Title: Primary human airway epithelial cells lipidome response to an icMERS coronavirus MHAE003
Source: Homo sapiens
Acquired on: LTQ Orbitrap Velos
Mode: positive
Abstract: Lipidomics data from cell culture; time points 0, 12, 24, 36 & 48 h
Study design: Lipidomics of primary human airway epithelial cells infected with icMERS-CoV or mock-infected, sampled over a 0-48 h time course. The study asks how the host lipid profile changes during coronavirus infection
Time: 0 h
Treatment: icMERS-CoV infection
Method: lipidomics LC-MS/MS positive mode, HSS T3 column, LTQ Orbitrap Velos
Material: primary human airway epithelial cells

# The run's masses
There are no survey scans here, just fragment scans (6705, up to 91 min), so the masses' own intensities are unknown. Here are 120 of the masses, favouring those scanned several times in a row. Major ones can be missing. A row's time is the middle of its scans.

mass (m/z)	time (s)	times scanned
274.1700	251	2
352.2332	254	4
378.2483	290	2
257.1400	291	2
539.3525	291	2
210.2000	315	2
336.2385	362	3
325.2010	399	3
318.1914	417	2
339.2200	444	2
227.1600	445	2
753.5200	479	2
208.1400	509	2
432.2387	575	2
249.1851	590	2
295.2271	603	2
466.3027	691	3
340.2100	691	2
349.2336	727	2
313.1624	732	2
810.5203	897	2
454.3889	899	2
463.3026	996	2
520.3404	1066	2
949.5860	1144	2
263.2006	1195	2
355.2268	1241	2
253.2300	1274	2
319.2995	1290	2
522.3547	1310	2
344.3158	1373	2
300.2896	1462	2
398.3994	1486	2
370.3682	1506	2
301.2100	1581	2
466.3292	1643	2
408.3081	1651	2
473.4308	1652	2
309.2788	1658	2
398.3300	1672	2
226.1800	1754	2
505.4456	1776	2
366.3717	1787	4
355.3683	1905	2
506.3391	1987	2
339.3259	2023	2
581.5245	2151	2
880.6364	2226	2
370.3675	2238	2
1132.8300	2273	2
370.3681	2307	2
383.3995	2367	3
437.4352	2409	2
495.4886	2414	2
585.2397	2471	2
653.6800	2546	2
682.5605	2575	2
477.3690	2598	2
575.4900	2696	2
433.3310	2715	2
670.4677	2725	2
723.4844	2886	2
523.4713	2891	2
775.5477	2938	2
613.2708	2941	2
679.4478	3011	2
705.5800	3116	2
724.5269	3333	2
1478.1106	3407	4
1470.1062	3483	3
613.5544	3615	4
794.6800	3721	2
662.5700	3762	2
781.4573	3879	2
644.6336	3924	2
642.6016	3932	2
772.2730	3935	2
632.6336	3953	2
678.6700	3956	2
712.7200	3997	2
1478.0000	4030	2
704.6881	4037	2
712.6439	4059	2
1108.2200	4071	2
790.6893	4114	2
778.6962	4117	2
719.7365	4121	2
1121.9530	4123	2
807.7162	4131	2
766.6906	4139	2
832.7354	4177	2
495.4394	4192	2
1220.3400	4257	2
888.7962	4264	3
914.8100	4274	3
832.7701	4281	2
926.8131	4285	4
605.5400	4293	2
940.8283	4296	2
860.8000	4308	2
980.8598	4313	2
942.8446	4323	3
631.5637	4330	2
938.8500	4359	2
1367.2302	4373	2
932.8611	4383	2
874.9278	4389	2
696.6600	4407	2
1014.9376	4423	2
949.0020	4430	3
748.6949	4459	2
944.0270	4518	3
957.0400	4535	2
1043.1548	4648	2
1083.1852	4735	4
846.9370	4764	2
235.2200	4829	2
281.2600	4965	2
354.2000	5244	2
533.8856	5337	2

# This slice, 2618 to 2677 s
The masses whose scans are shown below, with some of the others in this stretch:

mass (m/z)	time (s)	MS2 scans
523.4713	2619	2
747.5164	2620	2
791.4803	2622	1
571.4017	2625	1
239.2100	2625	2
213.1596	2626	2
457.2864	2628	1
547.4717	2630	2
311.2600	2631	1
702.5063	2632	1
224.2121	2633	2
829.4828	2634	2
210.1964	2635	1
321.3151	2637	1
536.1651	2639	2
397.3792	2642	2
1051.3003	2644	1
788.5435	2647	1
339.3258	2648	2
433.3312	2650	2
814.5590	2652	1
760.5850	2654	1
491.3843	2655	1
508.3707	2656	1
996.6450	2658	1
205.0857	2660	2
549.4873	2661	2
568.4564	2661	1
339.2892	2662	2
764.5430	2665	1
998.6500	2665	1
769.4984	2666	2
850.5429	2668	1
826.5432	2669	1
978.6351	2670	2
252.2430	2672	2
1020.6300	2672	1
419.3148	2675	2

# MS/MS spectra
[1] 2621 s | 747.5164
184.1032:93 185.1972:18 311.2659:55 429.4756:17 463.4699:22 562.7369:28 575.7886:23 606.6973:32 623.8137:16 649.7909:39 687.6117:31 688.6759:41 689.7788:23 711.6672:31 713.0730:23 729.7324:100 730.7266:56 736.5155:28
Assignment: Best ion formula, uncertain: C40H76O10P+. This ion alone may not settle the call.

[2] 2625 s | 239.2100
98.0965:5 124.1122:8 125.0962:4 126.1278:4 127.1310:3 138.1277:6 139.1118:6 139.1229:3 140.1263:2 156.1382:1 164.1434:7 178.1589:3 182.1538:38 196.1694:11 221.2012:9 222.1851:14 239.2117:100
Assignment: Composition C14H27N2O+; not identified further.
Fragment ions:
239.2117 precursor
222.1851 C14H24NO+
221.2012 C14H25N2+
196.1694 C12H22NO+
182.1538 C11H20NO+
178.1589 C12H20N+
164.1434 C11H18N+
139.1229 C8H15N2+
139.1118 C9H15O+
138.1277 C9H16N+
126.1278 C8H16N+
125.0962 C8H13O+
124.1122 C8H14N+
98.0965 C6H12N+

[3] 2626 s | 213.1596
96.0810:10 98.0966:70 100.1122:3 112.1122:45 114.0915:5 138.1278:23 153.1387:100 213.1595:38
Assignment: C11H21N2O2+; most likely C11H20N2O2 as [M+H]+. No structure assigned.
Fragment ions:
213.1595 precursor
153.1387 C9H17N2+
138.1278 C9H16N+
114.0915 C6H12NO+
112.1122 C7H14N+
98.0966 C6H12N+
96.0810 C6H10N+

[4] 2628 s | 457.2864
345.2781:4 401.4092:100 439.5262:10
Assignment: Best ion formula, uncertain: C28H42O3P+. A better scan would help confirm this. Some main peaks are unassigned, so the spectrum may be mixed.

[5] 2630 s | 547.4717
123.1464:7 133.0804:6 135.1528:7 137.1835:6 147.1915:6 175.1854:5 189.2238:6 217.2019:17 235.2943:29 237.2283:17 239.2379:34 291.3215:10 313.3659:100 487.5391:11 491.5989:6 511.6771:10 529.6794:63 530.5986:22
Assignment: Composition C35H63O4+; not identified further. A better scan would help confirm this.

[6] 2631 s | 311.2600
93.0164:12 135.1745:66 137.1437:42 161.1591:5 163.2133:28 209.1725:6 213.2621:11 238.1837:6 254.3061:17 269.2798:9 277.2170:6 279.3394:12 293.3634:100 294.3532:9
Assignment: Best ion formula, uncertain: C19H35O3+. A better scan would help confirm this. Some main peaks are unassigned, so the spectrum may be mixed.

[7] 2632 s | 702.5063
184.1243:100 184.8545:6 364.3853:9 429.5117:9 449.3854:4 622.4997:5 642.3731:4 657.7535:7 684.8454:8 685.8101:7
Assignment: Best ion formula, uncertain: C38H73NO8P+. A better scan would help confirm this.
Possible structures for C38H72NO8P [M+H]+ (probability):
CCCCCC=CCC=CCCCCCCCCCCCCCC(=O)OCC(O)COP(=O)(O)OCCNC(=O)CCCCCCCC: 24%
other: 76%

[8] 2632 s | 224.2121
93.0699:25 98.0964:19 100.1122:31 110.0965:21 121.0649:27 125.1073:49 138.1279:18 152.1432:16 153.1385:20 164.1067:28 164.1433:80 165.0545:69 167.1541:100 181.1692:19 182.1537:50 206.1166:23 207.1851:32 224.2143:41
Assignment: C13H26N3+; most likely C13H25N3 as [M+H]+. No structure assigned. A better scan would help confirm this.
Fragment ions:
224.2143 precursor
207.1851 C13H23N2+
181.1692 C11H21N2+
167.1541 C10H19N2+
164.1433 C11H18N+
153.1385 C9H17N2+
152.1432 C10H18N+
138.1279 C9H16N+
125.1073 C7H13N2+
110.0965 C7H12N+
100.1122 C6H14N+
98.0964 C6H12N+
93.0699 C7H9+

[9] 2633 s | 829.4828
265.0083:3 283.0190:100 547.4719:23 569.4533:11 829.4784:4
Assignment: Lipid PI 32:2 (C41H75O13P, [M+Na]+); chains and positions are not fixed.
Fragment ions:
829.4784 precursor
283.0190 C6H13NaO9P+

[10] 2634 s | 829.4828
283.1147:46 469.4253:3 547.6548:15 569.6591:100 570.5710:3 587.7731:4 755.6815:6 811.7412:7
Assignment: Composition C41H75NaO13P+; not identified further. A better scan would help confirm this. Some main peaks are unassigned, so the spectrum may be mixed.

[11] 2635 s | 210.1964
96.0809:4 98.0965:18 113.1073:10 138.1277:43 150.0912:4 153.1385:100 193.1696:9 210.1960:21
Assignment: C12H24N3+; most likely C12H23N3 as [M+H]+. No structure assigned.
Fragment ions:
210.1960 precursor
193.1696 C12H21N2+
153.1385 C9H17N2+
138.1277 C9H16N+
113.1073 C6H13N2+
98.0965 C6H12N+

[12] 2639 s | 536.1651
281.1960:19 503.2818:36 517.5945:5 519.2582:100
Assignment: Likely siloxane background ion. A better scan would help confirm this.

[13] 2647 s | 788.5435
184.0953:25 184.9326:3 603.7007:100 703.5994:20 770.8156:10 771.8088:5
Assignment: Best ion formula, uncertain: C42H79NO10P+. Some main peaks are unassigned, so the spectrum may be mixed.

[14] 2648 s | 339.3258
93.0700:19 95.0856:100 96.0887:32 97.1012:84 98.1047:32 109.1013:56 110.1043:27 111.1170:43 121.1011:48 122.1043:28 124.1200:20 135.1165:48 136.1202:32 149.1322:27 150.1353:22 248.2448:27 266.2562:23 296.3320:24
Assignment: Best ion formula, uncertain: C22H43O2+. A better scan would help confirm this.
Fragment ions:
149.1322 C11H17+
135.1165 C10H15+
121.1011 C9H13+
111.1170 C8H15+
109.1013 C8H13+
97.1012 C7H13+
95.0856 C7H11+
93.0700 C7H9+

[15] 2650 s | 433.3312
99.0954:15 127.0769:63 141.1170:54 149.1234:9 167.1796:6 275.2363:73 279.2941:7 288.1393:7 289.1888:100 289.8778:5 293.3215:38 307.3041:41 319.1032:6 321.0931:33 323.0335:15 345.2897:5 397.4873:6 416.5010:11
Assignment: Best ion formula, uncertain: C27H45O4+. A better scan would help confirm this. Some main peaks are unassigned, so the spectrum may be mixed.

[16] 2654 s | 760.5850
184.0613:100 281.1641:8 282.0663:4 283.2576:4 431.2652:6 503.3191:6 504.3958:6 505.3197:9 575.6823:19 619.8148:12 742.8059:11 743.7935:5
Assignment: Best ion formula, uncertain: C42H83NO8P+.
Fragment ions:
184.0613 C8H10NO4+

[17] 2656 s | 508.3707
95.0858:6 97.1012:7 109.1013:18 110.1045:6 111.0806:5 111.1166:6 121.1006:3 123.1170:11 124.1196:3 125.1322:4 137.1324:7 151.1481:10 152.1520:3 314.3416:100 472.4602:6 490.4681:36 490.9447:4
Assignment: Small ions: 151.1481 C11H19+, 137.1324 C10H17+, 123.1170 C9H15+, 111.1166 C8H15+, 109.1013 C8H13+, 97.1012 C7H13+, 95.0858 C7H11+.

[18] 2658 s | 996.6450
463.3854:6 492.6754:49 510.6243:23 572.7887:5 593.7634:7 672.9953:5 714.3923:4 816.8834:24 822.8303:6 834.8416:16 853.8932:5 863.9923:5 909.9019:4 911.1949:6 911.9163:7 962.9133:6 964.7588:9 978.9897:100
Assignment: Best ion formula, uncertain: C50H94NO18+. This ion alone may not settle the call. Some main peaks are unassigned, so the spectrum may be mixed.

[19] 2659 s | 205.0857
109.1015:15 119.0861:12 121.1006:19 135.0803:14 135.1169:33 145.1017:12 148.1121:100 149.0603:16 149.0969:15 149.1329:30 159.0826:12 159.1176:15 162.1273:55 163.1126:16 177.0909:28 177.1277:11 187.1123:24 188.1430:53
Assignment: Best ion formula, uncertain: C12H13O3+. This spectrum alone may not be enough to confirm it.

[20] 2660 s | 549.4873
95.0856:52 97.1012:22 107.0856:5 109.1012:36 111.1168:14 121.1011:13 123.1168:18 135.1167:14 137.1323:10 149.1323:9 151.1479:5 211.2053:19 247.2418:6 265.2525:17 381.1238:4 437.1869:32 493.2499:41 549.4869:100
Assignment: Best ion formula, uncertain: C35H65O4+.
Fragment ions:
549.4869 precursor
265.2525 C18H33O+
247.2418 C18H31+
211.2053 C14H27O+
151.1479 C11H19+
149.1323 C11H17+
137.1323 C10H17+
135.1167 C10H15+
123.1168 C9H15+
121.1011 C9H13+
111.1168 C8H15+
109.1012 C8H13+
107.0856 C8H11+
97.1012 C7H13+
95.0856 C7H11+

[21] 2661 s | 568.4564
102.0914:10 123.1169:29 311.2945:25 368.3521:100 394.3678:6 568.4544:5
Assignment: C33H62NO6+; most likely C33H61NO6 as [M+H]+. No structure assigned.
Possible structures for C33H61NO6 [M+H]+ (probability):
CCCCCCCCCCCCCCCCCC(=O)OCCN1C(C)(C)CC(OC(=O)CCC(=O)O)CC1(C)C (in silico): 22%
other: 78%
Fragment ions:
568.4544 precursor
394.3678 C25H48NO2+
368.3521 C23H46NO2+
311.2945 C20H39O2+
123.1169 C9H15+
102.0914 C5H12NO+

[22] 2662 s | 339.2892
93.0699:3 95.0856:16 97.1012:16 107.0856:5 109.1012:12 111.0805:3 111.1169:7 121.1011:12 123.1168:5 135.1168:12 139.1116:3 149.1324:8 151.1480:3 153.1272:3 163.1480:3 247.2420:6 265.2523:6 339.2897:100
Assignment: Composition C21H39O3+; not identified further.
Fragment ions:
339.2897 precursor
265.2523 C18H33O+
247.2420 C18H31+
163.1480 C12H19+
153.1272 C10H17O+
151.1480 C11H19+
149.1324 C11H17+
139.1116 C9H15O+
135.1168 C10H15+
123.1168 C9H15+
121.1011 C9H13+
111.1169 C8H15+
111.0805 C7H11O+
109.1012 C8H13+
107.0856 C8H11+
97.1012 C7H13+
95.0856 C7H11+
93.0699 C7H9+

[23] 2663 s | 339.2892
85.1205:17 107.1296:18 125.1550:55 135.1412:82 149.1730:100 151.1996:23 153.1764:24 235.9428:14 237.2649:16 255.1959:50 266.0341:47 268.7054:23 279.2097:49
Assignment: Composition C21H39O3+; not identified further. A better scan would help confirm this. Some main peaks are unassigned, so the spectrum may be mixed.

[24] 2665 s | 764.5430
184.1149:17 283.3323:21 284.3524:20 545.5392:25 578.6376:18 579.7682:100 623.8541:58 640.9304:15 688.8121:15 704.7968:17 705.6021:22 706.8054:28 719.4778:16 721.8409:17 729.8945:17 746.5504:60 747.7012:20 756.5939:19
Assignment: Best ion formula, uncertain: C40H79NO10P+. Some main peaks are unassigned, so the spectrum may be mixed.

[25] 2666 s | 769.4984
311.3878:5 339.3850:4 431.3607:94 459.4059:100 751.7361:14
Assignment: Best ion formula, uncertain: C40H75NaO10P+. This ion alone may not settle the call.

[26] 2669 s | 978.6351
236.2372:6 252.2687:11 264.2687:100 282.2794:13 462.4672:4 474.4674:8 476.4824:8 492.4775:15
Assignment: C50H92NO17+; most likely C50H93NO18 as [M+H-H2O]+. No structure assigned. Class: Sphingolipids.
Possible structures for C50H93NO18 [M+H-H2O]+ (probability):
CCCCCCCCCCCCCC=CC(O)C(COC1OC(CO)C(OC2OC(CO)C(OC3OC(CO)C(O)C(O)C3O)C(O)C2O)C(O)C1O)NC(=O)CCCCCCCCCCCCC: 24%
iGb3Cer d18:1/14:0, CCCCCCCCCCCCCC=CC(O)C(COC1OC(CO)C(OC2OC(CO)C(O)C(OC3OC(CO)C(O)C(O)C3O)C2O)C(O)C1O)NC(=O)CCCCCCCCCCCCC: 14%
other: 62%
Fragment ions:
492.4775 C32H62NO2+
476.4824 C32H62NO+
474.4674 C32H60NO+
282.2794 C18H36NO+
264.2687 C18H34N+
252.2687 C17H34N+
236.2372 C16H30N+

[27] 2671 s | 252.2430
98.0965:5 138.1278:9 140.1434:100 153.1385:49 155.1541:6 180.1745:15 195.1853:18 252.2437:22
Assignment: C15H30N3+; most likely C15H29N3 as [M+H]+. No structure assigned.
Fragment ions:
252.2437 precursor
195.1853 C12H23N2+
180.1745 C12H22N+
155.1541 C9H19N2+
153.1385 C9H17N2+
140.1434 C9H18N+
138.1278 C9H16N+
98.0965 C6H12N+

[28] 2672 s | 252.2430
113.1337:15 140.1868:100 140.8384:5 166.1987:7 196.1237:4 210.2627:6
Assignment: Composition C15H30N3+; not identified further. A better scan would help confirm this. Some main peaks are unassigned, so the spectrum may be mixed.

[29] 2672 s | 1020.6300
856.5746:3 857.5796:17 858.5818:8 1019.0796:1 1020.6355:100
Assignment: Best ion formula, uncertain: C50H93NNaO18+. The selected precursor is its M+2 isotope peak.

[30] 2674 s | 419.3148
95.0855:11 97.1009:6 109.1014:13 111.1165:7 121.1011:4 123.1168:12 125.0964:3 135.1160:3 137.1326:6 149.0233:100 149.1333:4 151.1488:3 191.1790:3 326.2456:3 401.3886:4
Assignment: C26H43O4+; most likely C26H42O4 as [M+H]+. No structure assigned.
Possible structures for C26H42O4 [M+H]+ (probability):
Diisononyl phthalate, CC(C)CCCCCCOC(=O)c1ccccc1C(=O)OCCCCCCC(C)C: 24%
2-(16-methylheptadecoxycarbonyl)benzoic acid, CC(C)CCCCCCCCCCCCCCCOC(=O)c1ccccc1C(=O)O: 7%
2-octadecoxycarbonylbenzoic acid, CCCCCCCCCCCCCCCCCCOC(=O)c1ccccc1C(=O)O: 6%
Octyl decyl phthalate, CCCCCCCCCCOC(=O)c1ccccc1C(=O)OCCCCCCCC: 4%
bis(2,3-dimethylheptan-2-yl) benzene-1,2-dicarboxylate, CCCCC(C)C(C)(C)OC(=O)c1ccccc1C(=O)OC(C)(C)C(C)CCCC: 3%
other: 56%
Fragment ions:
149.0233 C8H5O3+
137.1326 C10H17+
123.1168 C9H15+
121.1011 C9H13+
111.1165 C8H15+
109.1014 C8H13+
97.1009 C7H13+
95.0855 C7H11+

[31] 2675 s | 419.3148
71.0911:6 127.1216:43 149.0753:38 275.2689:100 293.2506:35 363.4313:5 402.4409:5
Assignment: Composition C26H43O4+; not identified further. A better scan would help confirm this. Some main peaks are unassigned, so the spectrum may be mixed.

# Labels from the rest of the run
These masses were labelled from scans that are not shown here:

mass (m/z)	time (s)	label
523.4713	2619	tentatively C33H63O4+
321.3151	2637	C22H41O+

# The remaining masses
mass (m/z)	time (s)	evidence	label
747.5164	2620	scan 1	tentatively C40H76O10P+
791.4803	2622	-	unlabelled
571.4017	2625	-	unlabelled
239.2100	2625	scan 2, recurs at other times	C14H27N2O+ (perhaps background, or a peak's tail)
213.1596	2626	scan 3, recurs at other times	probably C11H20N2O2 [M+H]+ (perhaps background, or a peak's tail)
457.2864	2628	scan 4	tentatively C28H42O3P+ (the spectrum may be mixed)
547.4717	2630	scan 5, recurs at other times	probably C35H63O4+ (perhaps background, or a peak's tail)
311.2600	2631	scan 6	tentatively C19H35O3+ (the spectrum may be mixed)
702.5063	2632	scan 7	tentatively C38H73NO8P+
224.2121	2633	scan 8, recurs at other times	probably C13H25N3 [M+H]+ (perhaps background, or a peak's tail)
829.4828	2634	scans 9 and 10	PI 32:2, C41H75O13P [M+Na]+
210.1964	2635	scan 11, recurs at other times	probably C12H23N3 [M+H]+ (perhaps background, or a peak's tail)
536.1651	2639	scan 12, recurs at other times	probably a siloxane background ion (perhaps background, or a peak's tail)
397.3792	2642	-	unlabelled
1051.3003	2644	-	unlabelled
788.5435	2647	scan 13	tentatively C42H79NO10P+ (the spectrum may be mixed)
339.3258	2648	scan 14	tentatively C22H43O2+
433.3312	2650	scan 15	tentatively C27H45O4+ (the spectrum may be mixed)
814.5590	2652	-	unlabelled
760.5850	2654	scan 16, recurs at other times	tentatively C42H83NO8P+ (perhaps background, or a peak's tail)
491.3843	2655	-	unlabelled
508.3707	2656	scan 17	unlabelled
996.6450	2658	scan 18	tentatively C50H94NO18+ (the spectrum may be mixed)
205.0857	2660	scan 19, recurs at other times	tentatively C12H13O3+ (perhaps background, or a peak's tail)
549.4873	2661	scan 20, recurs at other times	tentatively C35H65O4+ (perhaps background, or a peak's tail)
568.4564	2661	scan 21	probably C33H61NO6 [M+H]+
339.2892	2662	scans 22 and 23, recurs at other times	C21H39O3+ (perhaps background, or a peak's tail)
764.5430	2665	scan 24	tentatively C40H79NO10P+ (the spectrum may be mixed)
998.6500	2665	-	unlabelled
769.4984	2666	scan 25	tentatively C40H75NaO10P+
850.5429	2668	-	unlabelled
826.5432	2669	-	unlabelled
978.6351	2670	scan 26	probably C50H93NO18 [M+H-H2O]+
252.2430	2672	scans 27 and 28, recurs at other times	probably C15H29N3 [M+H]+ (perhaps background, or a peak's tail)
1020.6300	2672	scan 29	perhaps an isotope peak of C50H93NNaO18+
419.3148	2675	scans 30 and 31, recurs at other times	probably C26H42O4 [M+H]+ (perhaps background, or a peak's tail)